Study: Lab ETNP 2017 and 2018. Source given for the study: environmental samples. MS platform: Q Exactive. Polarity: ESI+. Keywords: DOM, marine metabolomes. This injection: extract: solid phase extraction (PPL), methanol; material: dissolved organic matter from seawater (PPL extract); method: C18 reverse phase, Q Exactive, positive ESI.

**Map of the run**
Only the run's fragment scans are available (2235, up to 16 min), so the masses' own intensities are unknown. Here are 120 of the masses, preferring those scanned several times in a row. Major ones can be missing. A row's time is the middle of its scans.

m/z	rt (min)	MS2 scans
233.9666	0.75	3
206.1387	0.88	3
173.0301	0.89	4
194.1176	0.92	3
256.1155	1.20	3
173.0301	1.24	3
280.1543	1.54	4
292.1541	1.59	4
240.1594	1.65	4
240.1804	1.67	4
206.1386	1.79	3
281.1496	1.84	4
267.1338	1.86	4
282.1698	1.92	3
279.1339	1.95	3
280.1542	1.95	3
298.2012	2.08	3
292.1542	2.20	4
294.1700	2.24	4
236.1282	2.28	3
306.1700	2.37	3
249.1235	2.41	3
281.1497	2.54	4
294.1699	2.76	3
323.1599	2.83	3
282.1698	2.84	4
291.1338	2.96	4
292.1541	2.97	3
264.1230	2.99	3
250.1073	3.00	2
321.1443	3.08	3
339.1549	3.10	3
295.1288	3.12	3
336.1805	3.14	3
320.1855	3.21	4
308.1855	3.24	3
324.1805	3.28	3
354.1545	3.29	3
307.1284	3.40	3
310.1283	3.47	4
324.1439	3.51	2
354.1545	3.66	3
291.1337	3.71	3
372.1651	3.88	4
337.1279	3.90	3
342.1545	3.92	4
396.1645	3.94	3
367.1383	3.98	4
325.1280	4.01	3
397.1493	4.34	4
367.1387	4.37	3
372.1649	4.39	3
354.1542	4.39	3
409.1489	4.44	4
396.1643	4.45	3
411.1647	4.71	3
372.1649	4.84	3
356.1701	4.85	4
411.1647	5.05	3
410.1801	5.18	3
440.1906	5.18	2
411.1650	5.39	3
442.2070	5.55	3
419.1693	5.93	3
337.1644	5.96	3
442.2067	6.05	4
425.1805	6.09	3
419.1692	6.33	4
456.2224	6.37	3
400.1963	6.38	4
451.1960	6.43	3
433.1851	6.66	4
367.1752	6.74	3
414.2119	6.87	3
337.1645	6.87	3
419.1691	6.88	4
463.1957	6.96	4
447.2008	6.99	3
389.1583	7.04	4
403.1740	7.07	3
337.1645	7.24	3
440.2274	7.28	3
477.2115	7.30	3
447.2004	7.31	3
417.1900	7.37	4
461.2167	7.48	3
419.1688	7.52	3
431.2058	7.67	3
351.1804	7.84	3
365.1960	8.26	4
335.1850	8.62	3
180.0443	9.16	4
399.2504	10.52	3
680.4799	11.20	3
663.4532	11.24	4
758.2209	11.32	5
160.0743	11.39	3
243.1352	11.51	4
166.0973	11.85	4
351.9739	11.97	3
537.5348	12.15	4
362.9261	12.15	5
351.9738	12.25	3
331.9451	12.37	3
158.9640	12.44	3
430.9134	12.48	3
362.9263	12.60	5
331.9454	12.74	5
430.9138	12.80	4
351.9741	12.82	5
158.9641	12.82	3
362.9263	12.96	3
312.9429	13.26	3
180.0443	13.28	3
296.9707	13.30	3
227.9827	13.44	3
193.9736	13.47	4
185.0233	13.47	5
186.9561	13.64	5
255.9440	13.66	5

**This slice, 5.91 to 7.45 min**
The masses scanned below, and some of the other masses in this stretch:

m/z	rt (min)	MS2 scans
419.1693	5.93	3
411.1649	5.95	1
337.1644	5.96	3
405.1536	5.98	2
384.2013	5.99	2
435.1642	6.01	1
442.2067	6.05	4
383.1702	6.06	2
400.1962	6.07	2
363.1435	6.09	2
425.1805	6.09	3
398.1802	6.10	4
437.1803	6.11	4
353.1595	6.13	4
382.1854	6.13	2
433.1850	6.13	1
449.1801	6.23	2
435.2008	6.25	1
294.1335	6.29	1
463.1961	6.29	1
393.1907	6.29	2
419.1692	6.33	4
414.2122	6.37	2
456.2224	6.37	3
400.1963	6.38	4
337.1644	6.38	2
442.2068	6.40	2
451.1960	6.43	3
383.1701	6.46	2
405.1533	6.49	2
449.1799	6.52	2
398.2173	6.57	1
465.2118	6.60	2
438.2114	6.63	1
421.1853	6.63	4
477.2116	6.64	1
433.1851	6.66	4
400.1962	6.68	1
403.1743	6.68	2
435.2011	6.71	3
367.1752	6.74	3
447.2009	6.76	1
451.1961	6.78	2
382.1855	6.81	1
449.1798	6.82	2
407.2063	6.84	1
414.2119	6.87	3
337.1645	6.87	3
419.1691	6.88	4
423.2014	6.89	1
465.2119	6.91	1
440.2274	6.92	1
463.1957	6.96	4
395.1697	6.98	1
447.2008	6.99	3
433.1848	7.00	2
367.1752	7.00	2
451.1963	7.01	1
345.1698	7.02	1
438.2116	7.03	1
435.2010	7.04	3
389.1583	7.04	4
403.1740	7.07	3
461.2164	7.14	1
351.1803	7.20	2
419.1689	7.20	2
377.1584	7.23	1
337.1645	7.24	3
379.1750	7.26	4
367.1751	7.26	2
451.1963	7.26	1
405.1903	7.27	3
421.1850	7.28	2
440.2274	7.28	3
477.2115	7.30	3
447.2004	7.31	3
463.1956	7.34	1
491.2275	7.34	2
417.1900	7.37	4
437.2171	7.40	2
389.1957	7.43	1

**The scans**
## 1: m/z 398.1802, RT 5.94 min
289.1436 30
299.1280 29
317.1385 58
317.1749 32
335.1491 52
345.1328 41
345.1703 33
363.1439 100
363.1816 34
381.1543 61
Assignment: Likely formula C19H24O8 ([M+NH4]+, ion C19H28NO8+).
Peaks: 289.1436 C17H21O4+ (loss of C2H7NO4); 299.1280 C18H19O4+; 317.1385 C18H21O5+; 335.1491 C18H23O6+ (loss of CH5NO2); 345.1328 C19H21O6+ (loss of 2 H2O + NH3); 363.1439 C19H23O7+ (loss of H2O + NH3); 381.1543 C19H25O8+ (loss of NH3)

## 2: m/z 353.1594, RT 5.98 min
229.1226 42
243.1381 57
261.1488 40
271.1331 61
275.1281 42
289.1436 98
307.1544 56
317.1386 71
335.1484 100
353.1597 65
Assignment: Likely formula C18H24O7 ([M+H]+, ion C18H25O7+).
Peaks: 229.1226 C15H17O2+ (loss of C3H8O5); 243.1381 C16H19O2+ (loss of C2H6O5); 261.1488 C16H21O3+ (loss of C2H4O4); 271.1331 C17H19O3+; 275.1281 C16H19O4+ (loss of C2H6O3); 289.1436 C17H21O4+ (loss of CH2O2 + H2O); 307.1544 C17H23O5+ (loss of CH2O2); 317.1386 C18H21O5+ (loss of 2 H2O); 335.1484 C18H23O6+ (loss of H2O); 353.1597 precursor
Ranked candidates for C18H24O7 [M+H]+: CC1C(=O)OC2CC34C5CC(C(C)(C)C)C3C(O)OC4(C(=O)O5)C21O (0.07); CC(=O)C1=C(C(=O)O)OC2C(O)C3(O)CCCCC3C(C)(C1=O)C2C (0.04); other (0.89)

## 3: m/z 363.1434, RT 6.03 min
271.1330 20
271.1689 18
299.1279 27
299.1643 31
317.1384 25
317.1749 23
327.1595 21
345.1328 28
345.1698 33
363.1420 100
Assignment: Likely formula C19H22O7 ([M+H]+, ion C19H23O7+).
Peaks: 271.1330 C17H19O3+ (loss of C2H4O4); 299.1279 C18H19O4+ (loss of CH2O2 + H2O); 317.1384 C18H21O5+ (loss of CH2O2); 345.1328 C19H21O6+ (loss of H2O); 363.1420 precursor

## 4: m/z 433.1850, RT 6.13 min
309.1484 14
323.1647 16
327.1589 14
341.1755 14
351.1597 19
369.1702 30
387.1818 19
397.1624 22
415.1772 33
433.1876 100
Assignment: Tentative composition C23H29O8+.
Peaks: 309.1484 C20H21O3+ (loss of C3H8O5); 323.1647 C21H23O3+ (loss of C2H6O5); 327.1589 C20H23O4+ (loss of C3H6O4); 341.1755 C21H25O4+ (loss of C2H4O4); 351.1597 C22H23O4+; 369.1702 C22H25O5+ (loss of CH2O2 + H2O); 433.1876 precursor

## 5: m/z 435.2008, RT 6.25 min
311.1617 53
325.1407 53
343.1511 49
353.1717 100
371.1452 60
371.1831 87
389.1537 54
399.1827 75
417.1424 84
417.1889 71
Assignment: Ion formula C23H31O8+; adduct and structure open. A better scan would help confirm this.

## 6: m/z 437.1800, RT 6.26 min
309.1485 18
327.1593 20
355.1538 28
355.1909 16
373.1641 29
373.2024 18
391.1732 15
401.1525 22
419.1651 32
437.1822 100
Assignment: Likely formula C22H28O9 ([M+H]+, ion C22H29O9+). Class: Prenol lipids.
Peaks: 309.1485 C20H21O3+; 327.1593 C20H23O4+ (loss of C2H6O5); 355.1538 C21H23O5+; 373.1641 C21H25O6+ (loss of CH2O2 + H2O); 437.1822 precursor

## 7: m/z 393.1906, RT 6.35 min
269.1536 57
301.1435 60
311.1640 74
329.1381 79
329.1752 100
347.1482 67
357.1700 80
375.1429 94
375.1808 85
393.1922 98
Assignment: Likely formula C21H28O7 ([M+H]+, ion C21H29O7+).
Peaks: 269.1536 C18H21O2+ (loss of C3H8O5); 301.1435 C18H21O4+ (loss of C3H8O3); 311.1640 C20H23O3+; 329.1381 C19H21O5+; 329.1752 C20H25O4+ (loss of CH2O2 + H2O); 347.1482 C19H23O6+ (loss of C2H6O); 357.1700 C21H25O5+ (loss of 2 H2O); 375.1808 C21H27O6+ (loss of H2O); 393.1922 precursor

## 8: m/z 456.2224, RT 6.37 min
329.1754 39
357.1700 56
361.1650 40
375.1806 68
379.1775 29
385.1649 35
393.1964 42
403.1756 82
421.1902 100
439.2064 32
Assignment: Likely formula C22H30O9 ([M+NH4]+, ion C22H34NO9+).
Peaks: 329.1754 C20H25O4+; 357.1700 C21H25O5+; 361.1650 C20H25O6+; 375.1806 C21H27O6+; 385.1649 C22H25O6+; 403.1756 C22H27O7+ (loss of 2 H2O + NH3)

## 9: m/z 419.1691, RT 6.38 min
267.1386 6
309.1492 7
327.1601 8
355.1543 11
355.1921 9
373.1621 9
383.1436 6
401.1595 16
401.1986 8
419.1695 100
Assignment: Tentative composition C22H27O8+.
Peaks: 267.1386 C18H19O2+ (loss of C4H8O6); 309.1492 C20H21O3+ (loss of C2H6O5); 327.1601 C20H23O4+ (loss of C2H4O4); 355.1543 C21H23O5+ (loss of CH2O2 + H2O); 401.1595 C22H25O7+ (loss of H2O); 419.1695 precursor

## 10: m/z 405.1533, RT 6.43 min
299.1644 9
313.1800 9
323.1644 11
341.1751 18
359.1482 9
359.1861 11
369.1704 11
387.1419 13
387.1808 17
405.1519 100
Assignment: Losses from the precursor: H2O to 387.1419, CH2O2 to 359.1482.

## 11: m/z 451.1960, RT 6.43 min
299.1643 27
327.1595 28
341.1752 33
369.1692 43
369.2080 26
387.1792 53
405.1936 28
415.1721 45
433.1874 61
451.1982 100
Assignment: Likely formula C23H30O9 ([M+H]+, ion C23H31O9+).
Peaks: 299.1643 C19H23O3+ (loss of C4H8O6); 327.1595 C20H23O4+ (loss of C3H8O5); 341.1752 C21H25O4+ (loss of C2H6O5); 369.1692 C22H25O5+; 387.1792 C22H27O6+ (loss of CH2O2 + H2O); 451.1982 precursor

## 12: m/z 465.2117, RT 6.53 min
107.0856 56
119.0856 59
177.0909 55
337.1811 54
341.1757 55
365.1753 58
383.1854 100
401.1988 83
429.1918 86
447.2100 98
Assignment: Likely formula C24H32O9 ([M+H]+, ion C24H33O9+).
Peaks: 107.0856 C8H11+; 119.0856 C9H11+; 177.0909 C11H13O2+; 341.1757 C21H25O4+ (loss of C3H8O5); 365.1753 C23H25O4+; 383.1854 C23H27O5+; 429.1918 C24H29O7+ (loss of 2 H2O)

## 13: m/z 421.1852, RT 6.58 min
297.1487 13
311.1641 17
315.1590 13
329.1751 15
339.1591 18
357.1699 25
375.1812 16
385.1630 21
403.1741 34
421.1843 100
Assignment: Likely formula C22H28O8 ([M+H]+, ion C22H29O8+).
Peaks: 297.1487 C19H21O3+ (loss of C3H8O5); 311.1641 C20H23O3+ (loss of C2H6O5); 315.1590 C19H23O4+ (loss of C3H6O4); 329.1751 C20H25O4+ (loss of C2H4O4); 339.1591 C21H23O4+; 357.1699 C21H25O5+ (loss of CH2O2 + H2O); 375.1812 C21H27O6+ (loss of CH2O2); 403.1741 C22H27O7+ (loss of H2O); 421.1843 precursor
Ranked candidates for C22H28O8 [M+H]+: CC1CC12C(=O)C1=C(C(=O)C2O)C2(C)CCCC(C)(CC(=O)O)C2C(O)C1OC=O (0.10); other (0.90)

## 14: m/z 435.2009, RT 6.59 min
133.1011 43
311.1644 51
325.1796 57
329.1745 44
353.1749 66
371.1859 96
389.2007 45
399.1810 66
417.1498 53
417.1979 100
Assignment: Likely formula C23H30O8 ([M+H]+, ion C23H31O8+).
Peaks: 133.1011 C10H13+; 311.1644 C20H23O3+ (loss of C3H8O5); 325.1796 C21H25O3+ (loss of C2H6O5); 329.1745 C20H25O4+ (loss of C3H6O4); 353.1749 C22H25O4+; 371.1859 C22H27O5+ (loss of CH2O2 + H2O); 399.1810 C23H27O6+ (loss of 2 H2O)

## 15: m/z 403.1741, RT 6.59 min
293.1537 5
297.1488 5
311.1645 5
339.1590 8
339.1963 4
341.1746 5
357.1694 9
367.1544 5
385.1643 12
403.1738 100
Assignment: Ion formula C22H27O7+; adduct and structure open. A better scan would help confirm this.
Peaks: 293.1537 C20H21O2+ (loss of C2H6O5); 297.1488 C19H21O3+ (loss of C3H6O4); 311.1645 C20H23O3+ (loss of C2H4O4); 339.1590 C21H23O4+ (loss of CH2O2 + H2O); 341.1746 C21H25O4+ (loss of CH2O3); 357.1694 C21H25O5+ (loss of CH2O2); 367.1544 C22H23O5+ (loss of 2 H2O); 385.1643 C22H25O6+ (loss of H2O); 403.1738 precursor

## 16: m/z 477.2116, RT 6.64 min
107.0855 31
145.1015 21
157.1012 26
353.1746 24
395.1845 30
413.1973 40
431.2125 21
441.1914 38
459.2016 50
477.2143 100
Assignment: Likely formula C25H32O9 ([M+H]+, ion C25H33O9+).
Peaks: 107.0855 C8H11+; 145.1015 C11H13+; 157.1012 C12H13+; 353.1746 C22H25O4+ (loss of C3H8O5); 395.1845 C24H27O5+; 441.1914 C25H29O7+ (loss of 2 H2O); 459.2016 C25H31O8+ (loss of H2O); 477.2143 precursor

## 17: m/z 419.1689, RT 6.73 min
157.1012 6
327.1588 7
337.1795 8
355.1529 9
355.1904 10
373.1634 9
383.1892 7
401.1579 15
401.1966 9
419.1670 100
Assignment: Candidate ion formulas, none certain: C17H28ClN4O6+ 0.09; C21H24N4NaO4+ 0.09. Losses from the precursor: H2O to 401.1579, CH2O2 to 373.1634, CH2O2 + H2O to 355.1529. Fragments with one fitting formula: 157.1012 C12H13+.

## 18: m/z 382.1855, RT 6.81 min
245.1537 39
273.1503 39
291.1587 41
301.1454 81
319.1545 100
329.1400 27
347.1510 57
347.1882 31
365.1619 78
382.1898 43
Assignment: Tentative composition C19H28NO7+. This ion alone may not settle the call.

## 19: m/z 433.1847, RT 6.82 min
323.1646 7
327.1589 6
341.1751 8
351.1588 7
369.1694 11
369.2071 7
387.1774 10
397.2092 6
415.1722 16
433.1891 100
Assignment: Losses from the precursor: HCl to 397.2092, CH2O2 + H2O to 369.1694.

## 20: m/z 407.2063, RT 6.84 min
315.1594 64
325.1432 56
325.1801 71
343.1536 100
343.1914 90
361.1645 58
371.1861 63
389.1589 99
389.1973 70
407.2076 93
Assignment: Likely formula C22H30O7 ([M+H]+, ion C22H31O7+).
Peaks: 315.1594 C19H23O4+ (loss of C3H8O3); 325.1432 C20H21O4+; 325.1801 C21H25O3+; 343.1536 C20H23O5+; 343.1914 C21H27O4+ (loss of CH2O2 + H2O); 361.1645 C20H25O6+ (loss of C2H6O); 371.1861 C22H27O5+ (loss of 2 H2O); 407.2076 precursor

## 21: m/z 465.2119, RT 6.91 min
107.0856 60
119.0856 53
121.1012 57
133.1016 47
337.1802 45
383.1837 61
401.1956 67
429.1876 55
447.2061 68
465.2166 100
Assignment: Likely formula C24H32O9 ([M+H]+, ion C24H33O9+).
Peaks: 107.0856 C8H11+; 119.0856 C9H11+; 121.1012 C9H13+; 133.1016 C10H13+; 337.1802 C22H25O3+; 401.1956 C23H29O6+ (loss of CH2O2 + H2O); 465.2166 precursor

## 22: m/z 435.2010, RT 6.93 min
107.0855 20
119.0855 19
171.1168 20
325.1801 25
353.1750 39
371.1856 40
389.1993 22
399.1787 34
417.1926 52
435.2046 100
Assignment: Losses from the precursor: CH2O2 + H2O to 371.1856. Fragments with one fitting formula: 171.1168 C13H15+, 119.0855 C9H11+, 107.0855 C8H11+.

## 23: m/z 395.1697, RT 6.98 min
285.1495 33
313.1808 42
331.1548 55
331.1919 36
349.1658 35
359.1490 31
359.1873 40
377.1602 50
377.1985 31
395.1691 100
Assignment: Likely formula C20H26O8 ([M+H]+, ion C20H27O8+).
Peaks: 285.1495 C18H21O3+ (loss of C2H6O5); 331.1548 C19H23O5+ (loss of CH2O2 + H2O); 359.1490 C20H23O6+ (loss of 2 H2O); 377.1602 C20H25O7+ (loss of H2O); 395.1691 precursor
Ranked candidates for C20H26O8 [M+H]+: C=C1CC2OC(=O)C(C)C2C(CC(=O)O)(C(=O)OC)C1CCC(C)=CC(=O)O (0.08); Glaucarubolone, CC1=CC(=O)C(O)C2(C)C1CC1OC(=O)C(O)C3C(C)C(O)C4(O)OCC13C42 (0.07); CC1COC2C(O)C34C5CC(C(C)(C)C)C36CC(=O)OC6OC4(C(=O)O5)C12O (0.03); other (0.82)

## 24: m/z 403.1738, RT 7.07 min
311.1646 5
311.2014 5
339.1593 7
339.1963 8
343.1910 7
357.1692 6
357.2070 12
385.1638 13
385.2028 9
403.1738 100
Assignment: Tentative composition C22H27O7+. A better scan would help confirm this.
Peaks: 311.1646 C20H23O3+ (loss of C2H4O4); 339.1593 C21H23O4+ (loss of CH2O2 + H2O); 357.1692 C21H25O5+ (loss of CH2O2); 385.1638 C22H25O6+ (loss of H2O); 403.1738 precursor

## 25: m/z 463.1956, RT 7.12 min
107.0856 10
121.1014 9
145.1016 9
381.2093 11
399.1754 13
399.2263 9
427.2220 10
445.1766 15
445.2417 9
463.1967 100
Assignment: Tentative composition C24H31O9+.
Peaks: 107.0856 C8H11+; 121.1014 C9H13+; 145.1016 C11H13+; 463.1967 precursor

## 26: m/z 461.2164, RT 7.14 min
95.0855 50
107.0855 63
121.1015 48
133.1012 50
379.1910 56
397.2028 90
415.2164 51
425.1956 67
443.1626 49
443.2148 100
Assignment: Likely formula C25H32O8 ([M+H]+, ion C25H33O8+).
Peaks: 95.0855 C7H11+; 107.0855 C8H11+; 121.1015 C9H13+; 133.1012 C10H13+; 379.1910 C24H27O4+; 425.1956 C25H29O6+ (loss of 2 H2O)

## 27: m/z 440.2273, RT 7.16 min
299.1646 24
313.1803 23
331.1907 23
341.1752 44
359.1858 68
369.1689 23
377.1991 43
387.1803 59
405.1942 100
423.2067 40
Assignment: Likely formula C22H30O8 ([M+NH4]+, ion C22H34NO8+).
Peaks: 299.1646 C19H23O3+; 313.1803 C20H25O3+; 331.1907 C20H27O4+ (loss of C2H7NO4); 341.1752 C21H25O4+; 359.1858 C21H27O5+; 369.1689 C22H25O5+; 387.1803 C22H27O6+ (loss of 2 H2O + NH3)

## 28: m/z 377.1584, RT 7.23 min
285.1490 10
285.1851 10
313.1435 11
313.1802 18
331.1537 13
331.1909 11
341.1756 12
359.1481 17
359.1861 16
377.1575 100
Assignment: Ion formula C20H25O7+; adduct and structure open.
Peaks: 285.1490 C18H21O3+ (loss of C2H4O4); 313.1435 C19H21O4+ (loss of CH2O2 + H2O); 331.1537 C19H23O5+ (loss of CH2O2); 359.1481 C20H23O6+ (loss of H2O); 377.1575 precursor

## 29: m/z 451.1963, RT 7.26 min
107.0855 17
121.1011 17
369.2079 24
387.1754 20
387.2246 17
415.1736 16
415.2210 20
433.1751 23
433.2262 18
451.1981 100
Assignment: Tentative composition C23H31O9+.
Peaks: 107.0855 C8H11+; 121.1011 C9H13+; 451.1981 precursor

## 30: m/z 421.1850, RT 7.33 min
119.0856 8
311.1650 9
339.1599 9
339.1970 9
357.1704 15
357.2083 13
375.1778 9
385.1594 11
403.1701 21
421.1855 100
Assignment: Tentative composition C22H29O8+.
Peaks: 119.0856 C9H11+; 311.1650 C20H23O3+ (loss of C2H6O5); 339.1599 C21H23O4+; 357.1704 C21H25O5+ (loss of CH2O2 + H2O); 421.1855 precursor

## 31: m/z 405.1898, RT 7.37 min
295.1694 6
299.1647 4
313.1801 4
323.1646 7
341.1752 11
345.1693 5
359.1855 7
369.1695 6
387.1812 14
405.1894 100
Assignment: Likely formula C22H28O7 ([M+H]+, ion C22H29O7+).
Peaks: 295.1694 C20H23O2+ (loss of C2H6O5); 299.1647 C19H23O3+ (loss of C3H6O4); 313.1801 C20H25O3+ (loss of C2H4O4); 323.1646 C21H23O3+; 341.1752 C21H25O4+ (loss of CH2O2 + H2O); 345.1693 C20H25O5+ (loss of C2H4O2); 359.1855 C21H27O5+ (loss of CH2O2); 369.1695 C22H25O5+ (loss of 2 H2O); 387.1812 C22H27O6+ (loss of H2O); 405.1894 precursor

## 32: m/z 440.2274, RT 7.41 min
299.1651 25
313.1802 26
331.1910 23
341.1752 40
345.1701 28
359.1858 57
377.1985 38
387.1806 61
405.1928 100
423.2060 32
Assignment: Likely formula C22H30O8 ([M+NH4]+, ion C22H34NO8+).
Peaks: 299.1651 C19H23O3+; 313.1802 C20H25O3+; 331.1910 C20H27O4+ (loss of C2H7NO4); 341.1752 C21H25O4+; 345.1701 C20H25O5+; 359.1858 C21H27O5+; 387.1806 C22H27O6+ (loss of 2 H2O + NH3)

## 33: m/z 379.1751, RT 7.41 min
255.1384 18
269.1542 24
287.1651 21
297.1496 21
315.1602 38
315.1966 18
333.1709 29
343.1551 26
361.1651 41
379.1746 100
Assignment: Likely formula C20H26O7 ([M+H]+, ion C20H27O7+).
Peaks: 255.1384 C17H19O2+ (loss of C3H8O5); 269.1542 C18H21O2+ (loss of C2H6O5); 287.1651 C18H23O3+ (loss of C2H4O4); 343.1551 C20H23O5+ (loss of 2 H2O); 361.1651 C20H25O6+ (loss of H2O); 379.1746 precursor

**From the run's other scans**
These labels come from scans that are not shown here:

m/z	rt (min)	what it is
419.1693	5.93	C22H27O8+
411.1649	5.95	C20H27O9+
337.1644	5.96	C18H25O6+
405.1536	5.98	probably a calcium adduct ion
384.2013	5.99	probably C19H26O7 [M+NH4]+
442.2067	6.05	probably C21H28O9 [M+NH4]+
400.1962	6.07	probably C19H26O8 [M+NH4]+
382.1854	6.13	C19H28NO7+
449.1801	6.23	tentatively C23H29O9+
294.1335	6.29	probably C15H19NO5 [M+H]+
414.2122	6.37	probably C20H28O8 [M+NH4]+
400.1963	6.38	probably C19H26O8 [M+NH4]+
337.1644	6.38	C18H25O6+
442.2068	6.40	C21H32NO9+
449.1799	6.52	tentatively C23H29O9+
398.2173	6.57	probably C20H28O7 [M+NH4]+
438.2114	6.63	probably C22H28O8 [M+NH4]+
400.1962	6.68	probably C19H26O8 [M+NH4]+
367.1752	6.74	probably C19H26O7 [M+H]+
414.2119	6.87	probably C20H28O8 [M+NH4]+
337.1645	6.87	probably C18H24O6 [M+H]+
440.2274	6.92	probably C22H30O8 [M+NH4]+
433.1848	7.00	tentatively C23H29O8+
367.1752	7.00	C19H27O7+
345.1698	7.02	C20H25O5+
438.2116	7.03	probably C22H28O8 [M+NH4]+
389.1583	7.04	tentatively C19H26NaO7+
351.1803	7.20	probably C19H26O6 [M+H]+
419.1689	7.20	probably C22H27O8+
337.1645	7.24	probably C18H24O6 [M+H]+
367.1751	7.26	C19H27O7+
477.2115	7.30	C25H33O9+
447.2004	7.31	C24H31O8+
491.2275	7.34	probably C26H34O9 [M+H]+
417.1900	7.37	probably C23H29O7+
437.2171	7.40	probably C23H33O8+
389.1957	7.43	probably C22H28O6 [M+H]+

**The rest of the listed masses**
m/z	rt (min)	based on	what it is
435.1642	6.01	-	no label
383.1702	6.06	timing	probably [M+H]+ of the molecule that gives 400.1962 (C19H26O8)
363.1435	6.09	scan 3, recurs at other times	probably C19H22O7 [M+H]+ (perhaps background, or a peak's tail)
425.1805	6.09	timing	probably [M+H]+ of the molecule that gives 442.2067 (C21H28O9)
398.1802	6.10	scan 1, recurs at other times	probably C19H24O8 [M+NH4]+ (perhaps background, or a peak's tail)
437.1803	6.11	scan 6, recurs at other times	probably C22H28O9 [M+H]+ (perhaps background, or a peak's tail)
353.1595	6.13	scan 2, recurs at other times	probably C18H24O7 [M+H]+ (perhaps background, or a peak's tail)
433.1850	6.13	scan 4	tentatively C23H29O8+
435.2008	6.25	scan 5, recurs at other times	probably C23H31O8+ (perhaps background, or a peak's tail)
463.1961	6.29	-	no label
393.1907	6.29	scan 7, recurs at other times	probably C21H28O7 [M+H]+ (perhaps background, or a peak's tail)
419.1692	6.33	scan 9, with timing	tentatively C22H27O8+, though it may just be [M+Na]+ of the molecule that gives 414.2122 (C20H28O8)
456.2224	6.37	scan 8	probably C22H30O9 [M+NH4]+
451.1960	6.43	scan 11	probably C23H30O9 [M+H]+
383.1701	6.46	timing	probably [M+H]+ of the molecule that gives 400.1963 (C19H26O8)
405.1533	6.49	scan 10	no label
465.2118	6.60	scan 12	probably C24H32O9 [M+H]+
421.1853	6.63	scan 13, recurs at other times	probably C22H28O8 [M+H]+ (perhaps background, or a peak's tail)
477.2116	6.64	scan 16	probably C25H32O9 [M+H]+
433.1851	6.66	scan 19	no label
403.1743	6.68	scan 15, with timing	probably [M+H-H2O]+ of the molecule that gives 438.2114 (C22H28O8)
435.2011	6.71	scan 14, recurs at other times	probably C23H30O8 [M+H]+ (perhaps background, or a peak's tail)
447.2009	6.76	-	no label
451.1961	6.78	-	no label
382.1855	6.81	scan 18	tentatively C19H28NO7+
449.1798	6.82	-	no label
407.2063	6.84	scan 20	probably C22H30O7 [M+H]+
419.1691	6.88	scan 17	no label
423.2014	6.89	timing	probably [M+H]+ of the molecule that gives 440.2274 (C22H30O8)
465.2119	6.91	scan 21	probably C24H32O9 [M+H]+
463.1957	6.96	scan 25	tentatively C24H31O9+
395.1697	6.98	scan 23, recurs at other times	probably C20H26O8 [M+H]+ (perhaps background, or a peak's tail)
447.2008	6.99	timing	probably [M+H-H2O]+ of the molecule that gives 465.2119 (C24H32O9)
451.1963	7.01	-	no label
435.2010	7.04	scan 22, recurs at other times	no label (perhaps background, or a peak's tail)
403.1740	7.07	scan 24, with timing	probably [M+H-H2O]+ of the molecule that gives 438.2116 (C22H28O8)
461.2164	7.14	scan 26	probably C25H32O8 [M+H]+
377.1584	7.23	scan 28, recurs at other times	C20H25O7+ (perhaps background, or a peak's tail)
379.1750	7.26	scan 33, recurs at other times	probably C20H26O7 [M+H]+ (perhaps background, or a peak's tail)
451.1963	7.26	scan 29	tentatively C23H31O9+
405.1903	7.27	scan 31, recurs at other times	probably C22H28O7 [M+H]+ (perhaps background, or a peak's tail)
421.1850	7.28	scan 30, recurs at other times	tentatively C22H29O8+ (perhaps background, or a peak's tail)
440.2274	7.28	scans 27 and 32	probably C22H30O8 [M+NH4]+
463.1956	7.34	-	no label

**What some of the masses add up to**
- At 6.05 min, 2 masses probably come from one molecule, C21H28O9: 442.2067 [M+NH4]+ and 425.1805 [M+H]+.
- At 6.07 min, 2 masses probably come from one molecule, C19H26O8: 400.1962 [M+NH4]+ and 383.1702 [M+H]+.
- At 6.38 min, 2 masses probably come from one molecule, C19H26O8: 400.1963 [M+NH4]+ and 383.1701 [M+H]+.
- At 6.63 min, 2 masses probably come from one molecule, C22H28O8: 438.2114 [M+NH4]+ and 403.1743 [M+H-H2O]+.
- At 6.91 min, 2 masses probably come from one molecule, C24H32O9: 465.2119 [M+H]+ and 447.2008 [M+H-H2O]+.
- At 6.92 min, 2 masses probably come from one molecule, C22H30O8: 440.2274 [M+NH4]+ and 423.2014 [M+H]+.
- At 7.03 min, 2 masses probably come from one molecule, C22H28O8: 438.2116 [M+NH4]+ and 403.1740 [M+H-H2O]+.